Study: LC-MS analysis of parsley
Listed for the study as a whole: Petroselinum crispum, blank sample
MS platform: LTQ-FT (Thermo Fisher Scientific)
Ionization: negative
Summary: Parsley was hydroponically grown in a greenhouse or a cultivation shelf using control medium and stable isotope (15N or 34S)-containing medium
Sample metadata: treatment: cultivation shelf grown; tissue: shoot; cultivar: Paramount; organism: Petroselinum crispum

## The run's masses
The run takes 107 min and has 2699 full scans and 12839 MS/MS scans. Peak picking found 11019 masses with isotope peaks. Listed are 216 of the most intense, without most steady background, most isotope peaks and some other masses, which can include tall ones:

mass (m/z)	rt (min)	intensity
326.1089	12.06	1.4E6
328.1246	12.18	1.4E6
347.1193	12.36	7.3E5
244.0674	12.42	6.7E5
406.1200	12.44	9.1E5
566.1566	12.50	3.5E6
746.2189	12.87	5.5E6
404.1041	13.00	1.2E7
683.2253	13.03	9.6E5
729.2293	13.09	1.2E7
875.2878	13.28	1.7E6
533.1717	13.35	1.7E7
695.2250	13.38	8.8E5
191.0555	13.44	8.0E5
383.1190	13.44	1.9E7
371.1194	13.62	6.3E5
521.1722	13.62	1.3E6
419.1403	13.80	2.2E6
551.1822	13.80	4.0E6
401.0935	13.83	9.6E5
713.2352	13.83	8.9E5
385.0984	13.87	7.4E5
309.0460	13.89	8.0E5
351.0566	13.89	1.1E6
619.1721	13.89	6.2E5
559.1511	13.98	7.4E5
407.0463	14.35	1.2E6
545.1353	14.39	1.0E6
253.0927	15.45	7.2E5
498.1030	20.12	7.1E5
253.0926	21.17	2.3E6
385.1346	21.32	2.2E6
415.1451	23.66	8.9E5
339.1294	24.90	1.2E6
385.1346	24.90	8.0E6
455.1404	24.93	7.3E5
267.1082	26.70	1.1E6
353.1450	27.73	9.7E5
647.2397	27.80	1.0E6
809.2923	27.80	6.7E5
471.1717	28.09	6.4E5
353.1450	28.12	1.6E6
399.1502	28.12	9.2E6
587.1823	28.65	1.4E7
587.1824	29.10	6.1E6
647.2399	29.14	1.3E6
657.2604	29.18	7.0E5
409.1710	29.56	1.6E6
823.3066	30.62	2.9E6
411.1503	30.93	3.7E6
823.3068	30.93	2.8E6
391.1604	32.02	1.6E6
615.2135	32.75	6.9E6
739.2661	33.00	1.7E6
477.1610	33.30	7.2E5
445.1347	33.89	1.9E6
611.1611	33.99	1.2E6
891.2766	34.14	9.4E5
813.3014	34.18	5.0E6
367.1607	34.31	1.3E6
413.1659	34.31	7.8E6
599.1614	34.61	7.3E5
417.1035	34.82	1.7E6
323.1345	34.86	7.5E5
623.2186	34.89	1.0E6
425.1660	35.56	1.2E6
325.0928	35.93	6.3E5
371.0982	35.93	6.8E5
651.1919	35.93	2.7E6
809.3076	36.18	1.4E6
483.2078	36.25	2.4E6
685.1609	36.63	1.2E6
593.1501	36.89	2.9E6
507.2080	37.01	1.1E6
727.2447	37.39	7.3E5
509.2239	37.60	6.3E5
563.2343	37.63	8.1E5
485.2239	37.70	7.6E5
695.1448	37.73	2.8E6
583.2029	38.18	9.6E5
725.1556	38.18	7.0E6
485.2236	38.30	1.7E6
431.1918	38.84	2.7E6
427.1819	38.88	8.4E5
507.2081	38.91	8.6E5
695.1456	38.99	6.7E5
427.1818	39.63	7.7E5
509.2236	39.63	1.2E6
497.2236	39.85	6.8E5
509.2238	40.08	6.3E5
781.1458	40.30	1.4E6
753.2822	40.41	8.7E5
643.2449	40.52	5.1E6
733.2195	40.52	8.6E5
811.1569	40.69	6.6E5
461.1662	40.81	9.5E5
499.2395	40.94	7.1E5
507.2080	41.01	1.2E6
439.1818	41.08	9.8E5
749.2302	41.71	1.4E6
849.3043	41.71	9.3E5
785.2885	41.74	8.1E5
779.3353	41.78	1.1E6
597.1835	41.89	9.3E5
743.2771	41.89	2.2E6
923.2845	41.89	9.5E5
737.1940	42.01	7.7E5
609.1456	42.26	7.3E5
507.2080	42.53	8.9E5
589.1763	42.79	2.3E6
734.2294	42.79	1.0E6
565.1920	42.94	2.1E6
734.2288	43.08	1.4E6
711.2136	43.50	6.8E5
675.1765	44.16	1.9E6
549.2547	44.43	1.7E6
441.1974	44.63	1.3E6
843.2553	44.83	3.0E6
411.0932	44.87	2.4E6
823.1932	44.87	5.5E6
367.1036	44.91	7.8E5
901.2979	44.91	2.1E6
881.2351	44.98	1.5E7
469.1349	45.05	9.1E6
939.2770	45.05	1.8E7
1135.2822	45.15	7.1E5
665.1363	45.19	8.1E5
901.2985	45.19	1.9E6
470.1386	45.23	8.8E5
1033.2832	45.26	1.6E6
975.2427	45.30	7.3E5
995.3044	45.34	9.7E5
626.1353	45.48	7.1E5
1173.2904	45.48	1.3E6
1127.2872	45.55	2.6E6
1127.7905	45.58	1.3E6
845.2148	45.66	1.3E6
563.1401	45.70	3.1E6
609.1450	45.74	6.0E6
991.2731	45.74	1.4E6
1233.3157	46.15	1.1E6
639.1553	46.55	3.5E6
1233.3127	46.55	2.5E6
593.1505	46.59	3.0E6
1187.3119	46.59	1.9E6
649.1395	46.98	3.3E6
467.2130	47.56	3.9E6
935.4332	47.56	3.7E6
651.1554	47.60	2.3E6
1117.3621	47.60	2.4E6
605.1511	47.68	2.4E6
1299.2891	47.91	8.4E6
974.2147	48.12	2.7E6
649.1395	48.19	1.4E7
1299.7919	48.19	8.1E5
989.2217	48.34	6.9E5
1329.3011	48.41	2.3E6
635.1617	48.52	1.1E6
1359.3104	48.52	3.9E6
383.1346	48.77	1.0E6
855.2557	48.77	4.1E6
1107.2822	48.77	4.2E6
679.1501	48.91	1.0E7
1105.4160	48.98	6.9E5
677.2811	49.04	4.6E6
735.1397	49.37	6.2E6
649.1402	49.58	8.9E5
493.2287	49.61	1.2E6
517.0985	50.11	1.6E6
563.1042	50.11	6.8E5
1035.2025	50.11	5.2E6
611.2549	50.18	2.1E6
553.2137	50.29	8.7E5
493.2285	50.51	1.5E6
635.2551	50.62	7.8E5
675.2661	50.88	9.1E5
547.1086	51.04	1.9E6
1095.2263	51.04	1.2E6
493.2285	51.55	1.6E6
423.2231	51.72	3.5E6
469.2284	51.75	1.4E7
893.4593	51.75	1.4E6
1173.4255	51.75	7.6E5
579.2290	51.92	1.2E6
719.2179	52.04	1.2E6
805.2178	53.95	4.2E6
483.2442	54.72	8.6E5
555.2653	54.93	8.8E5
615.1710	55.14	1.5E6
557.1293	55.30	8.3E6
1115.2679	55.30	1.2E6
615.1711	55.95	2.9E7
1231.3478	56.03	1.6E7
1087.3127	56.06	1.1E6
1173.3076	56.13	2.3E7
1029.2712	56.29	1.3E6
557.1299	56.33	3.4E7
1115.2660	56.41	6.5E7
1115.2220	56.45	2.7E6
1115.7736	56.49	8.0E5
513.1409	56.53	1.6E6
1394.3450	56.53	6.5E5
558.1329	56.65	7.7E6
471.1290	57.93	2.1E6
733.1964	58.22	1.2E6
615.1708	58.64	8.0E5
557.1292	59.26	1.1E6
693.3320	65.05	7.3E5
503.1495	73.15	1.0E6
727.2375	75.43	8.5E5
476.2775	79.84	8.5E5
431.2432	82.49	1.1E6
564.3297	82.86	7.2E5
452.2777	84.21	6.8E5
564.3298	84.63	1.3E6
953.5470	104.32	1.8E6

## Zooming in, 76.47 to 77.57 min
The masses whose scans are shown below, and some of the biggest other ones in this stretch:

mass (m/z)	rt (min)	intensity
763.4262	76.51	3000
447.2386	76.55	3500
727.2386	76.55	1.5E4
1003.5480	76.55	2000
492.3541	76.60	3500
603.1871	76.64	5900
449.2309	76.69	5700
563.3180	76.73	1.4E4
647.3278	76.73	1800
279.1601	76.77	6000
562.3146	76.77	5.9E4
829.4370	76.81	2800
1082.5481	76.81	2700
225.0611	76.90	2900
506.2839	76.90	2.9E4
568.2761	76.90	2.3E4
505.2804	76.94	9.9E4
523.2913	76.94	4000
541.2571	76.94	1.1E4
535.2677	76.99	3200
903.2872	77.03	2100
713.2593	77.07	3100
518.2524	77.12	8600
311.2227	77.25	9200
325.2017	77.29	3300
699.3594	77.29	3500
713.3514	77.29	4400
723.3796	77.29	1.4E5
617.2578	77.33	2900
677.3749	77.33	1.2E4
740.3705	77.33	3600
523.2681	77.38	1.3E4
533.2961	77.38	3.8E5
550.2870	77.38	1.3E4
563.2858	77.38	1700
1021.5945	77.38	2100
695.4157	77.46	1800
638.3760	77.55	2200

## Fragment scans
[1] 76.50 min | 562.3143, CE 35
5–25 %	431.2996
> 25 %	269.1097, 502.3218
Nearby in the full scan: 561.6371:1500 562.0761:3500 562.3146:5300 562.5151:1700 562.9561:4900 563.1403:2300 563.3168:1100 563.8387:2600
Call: Ion formula probably C27H49NO9P-. This scan alone may not settle the call. Much of the strong signal is not assigned to this ion. The spectrum may be mixed.

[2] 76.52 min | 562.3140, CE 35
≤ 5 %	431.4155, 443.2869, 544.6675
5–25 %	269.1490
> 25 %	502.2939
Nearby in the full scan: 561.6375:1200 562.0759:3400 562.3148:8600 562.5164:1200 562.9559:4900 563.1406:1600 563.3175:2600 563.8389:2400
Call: Ion formula probably C27H49NO9P-. This scan alone may not settle the call. The spectrum may be mixed.
Peak assignments: 502.2939 C25H45NO7P- loss of C2H4O2

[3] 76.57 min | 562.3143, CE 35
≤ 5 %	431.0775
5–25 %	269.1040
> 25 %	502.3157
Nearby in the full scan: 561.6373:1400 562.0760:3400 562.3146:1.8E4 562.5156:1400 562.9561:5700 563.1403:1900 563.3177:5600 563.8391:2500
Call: Ion formula probably C27H49NO9P-. This scan alone may not settle the call.

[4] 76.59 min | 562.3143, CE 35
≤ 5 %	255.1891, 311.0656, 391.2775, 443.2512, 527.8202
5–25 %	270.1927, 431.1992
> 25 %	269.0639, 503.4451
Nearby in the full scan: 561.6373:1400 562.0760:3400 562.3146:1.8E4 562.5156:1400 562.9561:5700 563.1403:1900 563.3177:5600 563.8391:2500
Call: Ion formula probably C27H49NO9P-. This scan alone may not settle the call. Much of the strong signal is not assigned to this ion.

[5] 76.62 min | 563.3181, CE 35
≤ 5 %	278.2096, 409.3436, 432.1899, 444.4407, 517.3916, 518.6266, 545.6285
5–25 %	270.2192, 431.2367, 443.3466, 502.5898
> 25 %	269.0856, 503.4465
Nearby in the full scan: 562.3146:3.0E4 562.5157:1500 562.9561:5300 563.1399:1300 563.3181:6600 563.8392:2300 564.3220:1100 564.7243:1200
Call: Ion formula probably C27H49NO9P-. What was isolated is the M+1 isotope of that ion. The spectrum may be mixed.

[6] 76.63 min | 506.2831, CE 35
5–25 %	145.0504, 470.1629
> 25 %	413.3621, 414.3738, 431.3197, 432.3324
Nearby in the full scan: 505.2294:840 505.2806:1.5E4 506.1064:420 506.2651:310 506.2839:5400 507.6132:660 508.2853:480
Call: Ion formula probably C28H41O8-. What was isolated is the M+1 isotope of that ion.

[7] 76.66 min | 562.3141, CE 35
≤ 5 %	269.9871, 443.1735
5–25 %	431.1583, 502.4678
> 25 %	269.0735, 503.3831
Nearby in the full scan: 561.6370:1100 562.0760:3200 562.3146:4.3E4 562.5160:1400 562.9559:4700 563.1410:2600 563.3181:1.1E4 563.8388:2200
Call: Ion formula probably C27H49NO9P-. This scan alone may not settle the call. Much of the strong signal is not assigned to this ion.

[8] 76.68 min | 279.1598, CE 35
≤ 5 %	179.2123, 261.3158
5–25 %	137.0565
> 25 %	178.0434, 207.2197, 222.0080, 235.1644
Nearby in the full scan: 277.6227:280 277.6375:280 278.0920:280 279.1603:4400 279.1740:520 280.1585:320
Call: Ion formula probably C16H23O4-. Much of the strong signal is not assigned to this ion.

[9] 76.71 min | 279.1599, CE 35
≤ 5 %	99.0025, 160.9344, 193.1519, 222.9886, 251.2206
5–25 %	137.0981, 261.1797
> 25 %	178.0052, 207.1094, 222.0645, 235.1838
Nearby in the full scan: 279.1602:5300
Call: Ion formula probably C16H23O4-. Much of the strong signal is not assigned to this ion.

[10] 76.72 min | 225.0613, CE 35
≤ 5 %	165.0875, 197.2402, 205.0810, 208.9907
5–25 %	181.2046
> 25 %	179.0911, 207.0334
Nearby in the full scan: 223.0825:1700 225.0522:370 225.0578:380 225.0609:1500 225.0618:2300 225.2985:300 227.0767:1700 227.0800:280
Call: Composition C7H13O8-; not identified further. This scan alone may not settle the call. Much of the strong signal is not assigned to this ion. The spectrum may be mixed.

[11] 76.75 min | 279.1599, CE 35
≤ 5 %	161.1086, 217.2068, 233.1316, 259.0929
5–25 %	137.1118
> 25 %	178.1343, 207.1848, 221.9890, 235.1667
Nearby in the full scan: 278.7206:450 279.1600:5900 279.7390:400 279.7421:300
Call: Ion formula probably C16H23O4-. Much of the strong signal is not assigned to this ion.

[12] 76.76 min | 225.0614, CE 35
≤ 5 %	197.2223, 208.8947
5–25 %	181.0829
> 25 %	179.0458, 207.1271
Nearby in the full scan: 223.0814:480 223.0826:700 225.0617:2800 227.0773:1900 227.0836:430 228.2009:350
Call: Composition C7H13O8-; not identified further. This scan alone may not settle the call. Much of the strong signal is not assigned to this ion.

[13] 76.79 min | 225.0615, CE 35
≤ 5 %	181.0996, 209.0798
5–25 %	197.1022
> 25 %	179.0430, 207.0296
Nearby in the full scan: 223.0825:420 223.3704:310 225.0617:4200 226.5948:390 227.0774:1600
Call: Composition C7H13O8-; not identified further. This scan alone may not settle the call. Much of the strong signal is not assigned to this ion.

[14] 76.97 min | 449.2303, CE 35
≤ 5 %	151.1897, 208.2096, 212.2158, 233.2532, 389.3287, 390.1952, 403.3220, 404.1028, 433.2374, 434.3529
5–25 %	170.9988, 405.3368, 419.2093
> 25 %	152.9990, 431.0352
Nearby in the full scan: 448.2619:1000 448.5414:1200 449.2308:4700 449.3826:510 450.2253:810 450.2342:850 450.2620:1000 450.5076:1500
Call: Ion formula probably C21H38O8P-. Much of the strong signal is not assigned to this ion.

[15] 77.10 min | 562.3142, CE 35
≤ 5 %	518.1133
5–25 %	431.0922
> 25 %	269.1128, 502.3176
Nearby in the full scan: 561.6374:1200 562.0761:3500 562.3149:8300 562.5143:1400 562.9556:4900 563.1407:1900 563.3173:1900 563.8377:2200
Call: Ranked ion formulas (unconfirmed): C29H44N3O8- 0.10. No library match. The spectrum may be mixed.

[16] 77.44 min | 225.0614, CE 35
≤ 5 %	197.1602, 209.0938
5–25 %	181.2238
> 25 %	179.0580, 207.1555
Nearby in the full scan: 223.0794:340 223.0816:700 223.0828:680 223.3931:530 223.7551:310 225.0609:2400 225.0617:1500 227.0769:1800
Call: Ion formula probably C7H13O8-. Much of the strong signal is not assigned to this ion.

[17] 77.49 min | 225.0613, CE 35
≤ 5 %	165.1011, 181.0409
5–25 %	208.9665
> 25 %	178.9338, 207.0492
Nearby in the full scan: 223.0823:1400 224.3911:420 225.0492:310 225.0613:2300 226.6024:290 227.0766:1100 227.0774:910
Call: Ion formula probably C7H13O8-.

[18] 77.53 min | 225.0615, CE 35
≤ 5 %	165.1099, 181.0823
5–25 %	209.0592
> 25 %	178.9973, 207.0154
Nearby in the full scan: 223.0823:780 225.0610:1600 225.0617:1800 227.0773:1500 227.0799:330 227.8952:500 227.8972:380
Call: Ion formula probably C7H13O8-. This scan alone may not settle the call. Much of the strong signal is not assigned to this ion.

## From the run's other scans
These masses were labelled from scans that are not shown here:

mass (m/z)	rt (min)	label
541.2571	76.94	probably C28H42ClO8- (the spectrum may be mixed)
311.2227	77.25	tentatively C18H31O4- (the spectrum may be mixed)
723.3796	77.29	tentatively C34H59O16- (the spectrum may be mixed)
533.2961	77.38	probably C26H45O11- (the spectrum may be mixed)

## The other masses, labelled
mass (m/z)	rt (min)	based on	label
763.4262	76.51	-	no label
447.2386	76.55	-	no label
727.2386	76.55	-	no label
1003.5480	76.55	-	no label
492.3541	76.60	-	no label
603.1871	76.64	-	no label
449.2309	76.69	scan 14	tentatively C21H38O8P- (the spectrum may be mixed)
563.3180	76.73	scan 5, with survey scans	probably an isotope peak of 562.3146
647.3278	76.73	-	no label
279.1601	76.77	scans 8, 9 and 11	tentatively C16H23O4- (the spectrum may be mixed)
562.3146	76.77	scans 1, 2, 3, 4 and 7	tentatively C27H49NO9P- (the spectrum may be mixed)
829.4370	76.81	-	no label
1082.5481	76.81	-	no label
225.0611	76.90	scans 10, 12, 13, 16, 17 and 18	probably C7H13O8- (the spectrum may be mixed)
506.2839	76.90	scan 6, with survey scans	probably an isotope peak of 505.2804
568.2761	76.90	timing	probably [M+NO3]- of the molecule that gives 541.2571 (C28H42O8)
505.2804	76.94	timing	probably [M-H]- of the molecule that gives 541.2571 (C28H42O8)
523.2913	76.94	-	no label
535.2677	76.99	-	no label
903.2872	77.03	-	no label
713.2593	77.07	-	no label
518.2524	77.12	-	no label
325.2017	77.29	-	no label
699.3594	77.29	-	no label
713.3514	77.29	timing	probably [M+Cl]- of the molecule that gives 723.3796 (tentatively C33H58O14)
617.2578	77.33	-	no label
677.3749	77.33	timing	probably [M-H]- of the molecule that gives 723.3796 (tentatively C33H58O14)
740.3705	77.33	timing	probably [M+NO3]- of the molecule that gives 723.3796 (tentatively C33H58O14)
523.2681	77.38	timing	probably [M+Cl]- of the molecule that gives 533.2961 (C25H44O9)
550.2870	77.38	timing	probably [M+NO3]- of the molecule that gives 533.2961 (C25H44O9)
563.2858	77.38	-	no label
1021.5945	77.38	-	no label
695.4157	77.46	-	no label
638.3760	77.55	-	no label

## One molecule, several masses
- At 76.94 min, 3 masses probably come from one molecule, C28H42O8: 541.2571 [M+Cl]-, 505.2804 [M-H]- and 568.2761 [M+NO3]-.
- At 77.29 min, 4 masses probably come from one molecule, C33H58O14: 723.3796 [M+HCOO]-, 677.3749 [M-H]-, 713.3514 [M+Cl]- and 740.3705 [M+NO3]-.
- At 77.38 min, 3 masses probably come from one molecule, C25H44O9: 533.2961 [M+HCOO]-, 523.2681 [M+Cl]- and 550.2870 [M+NO3]-.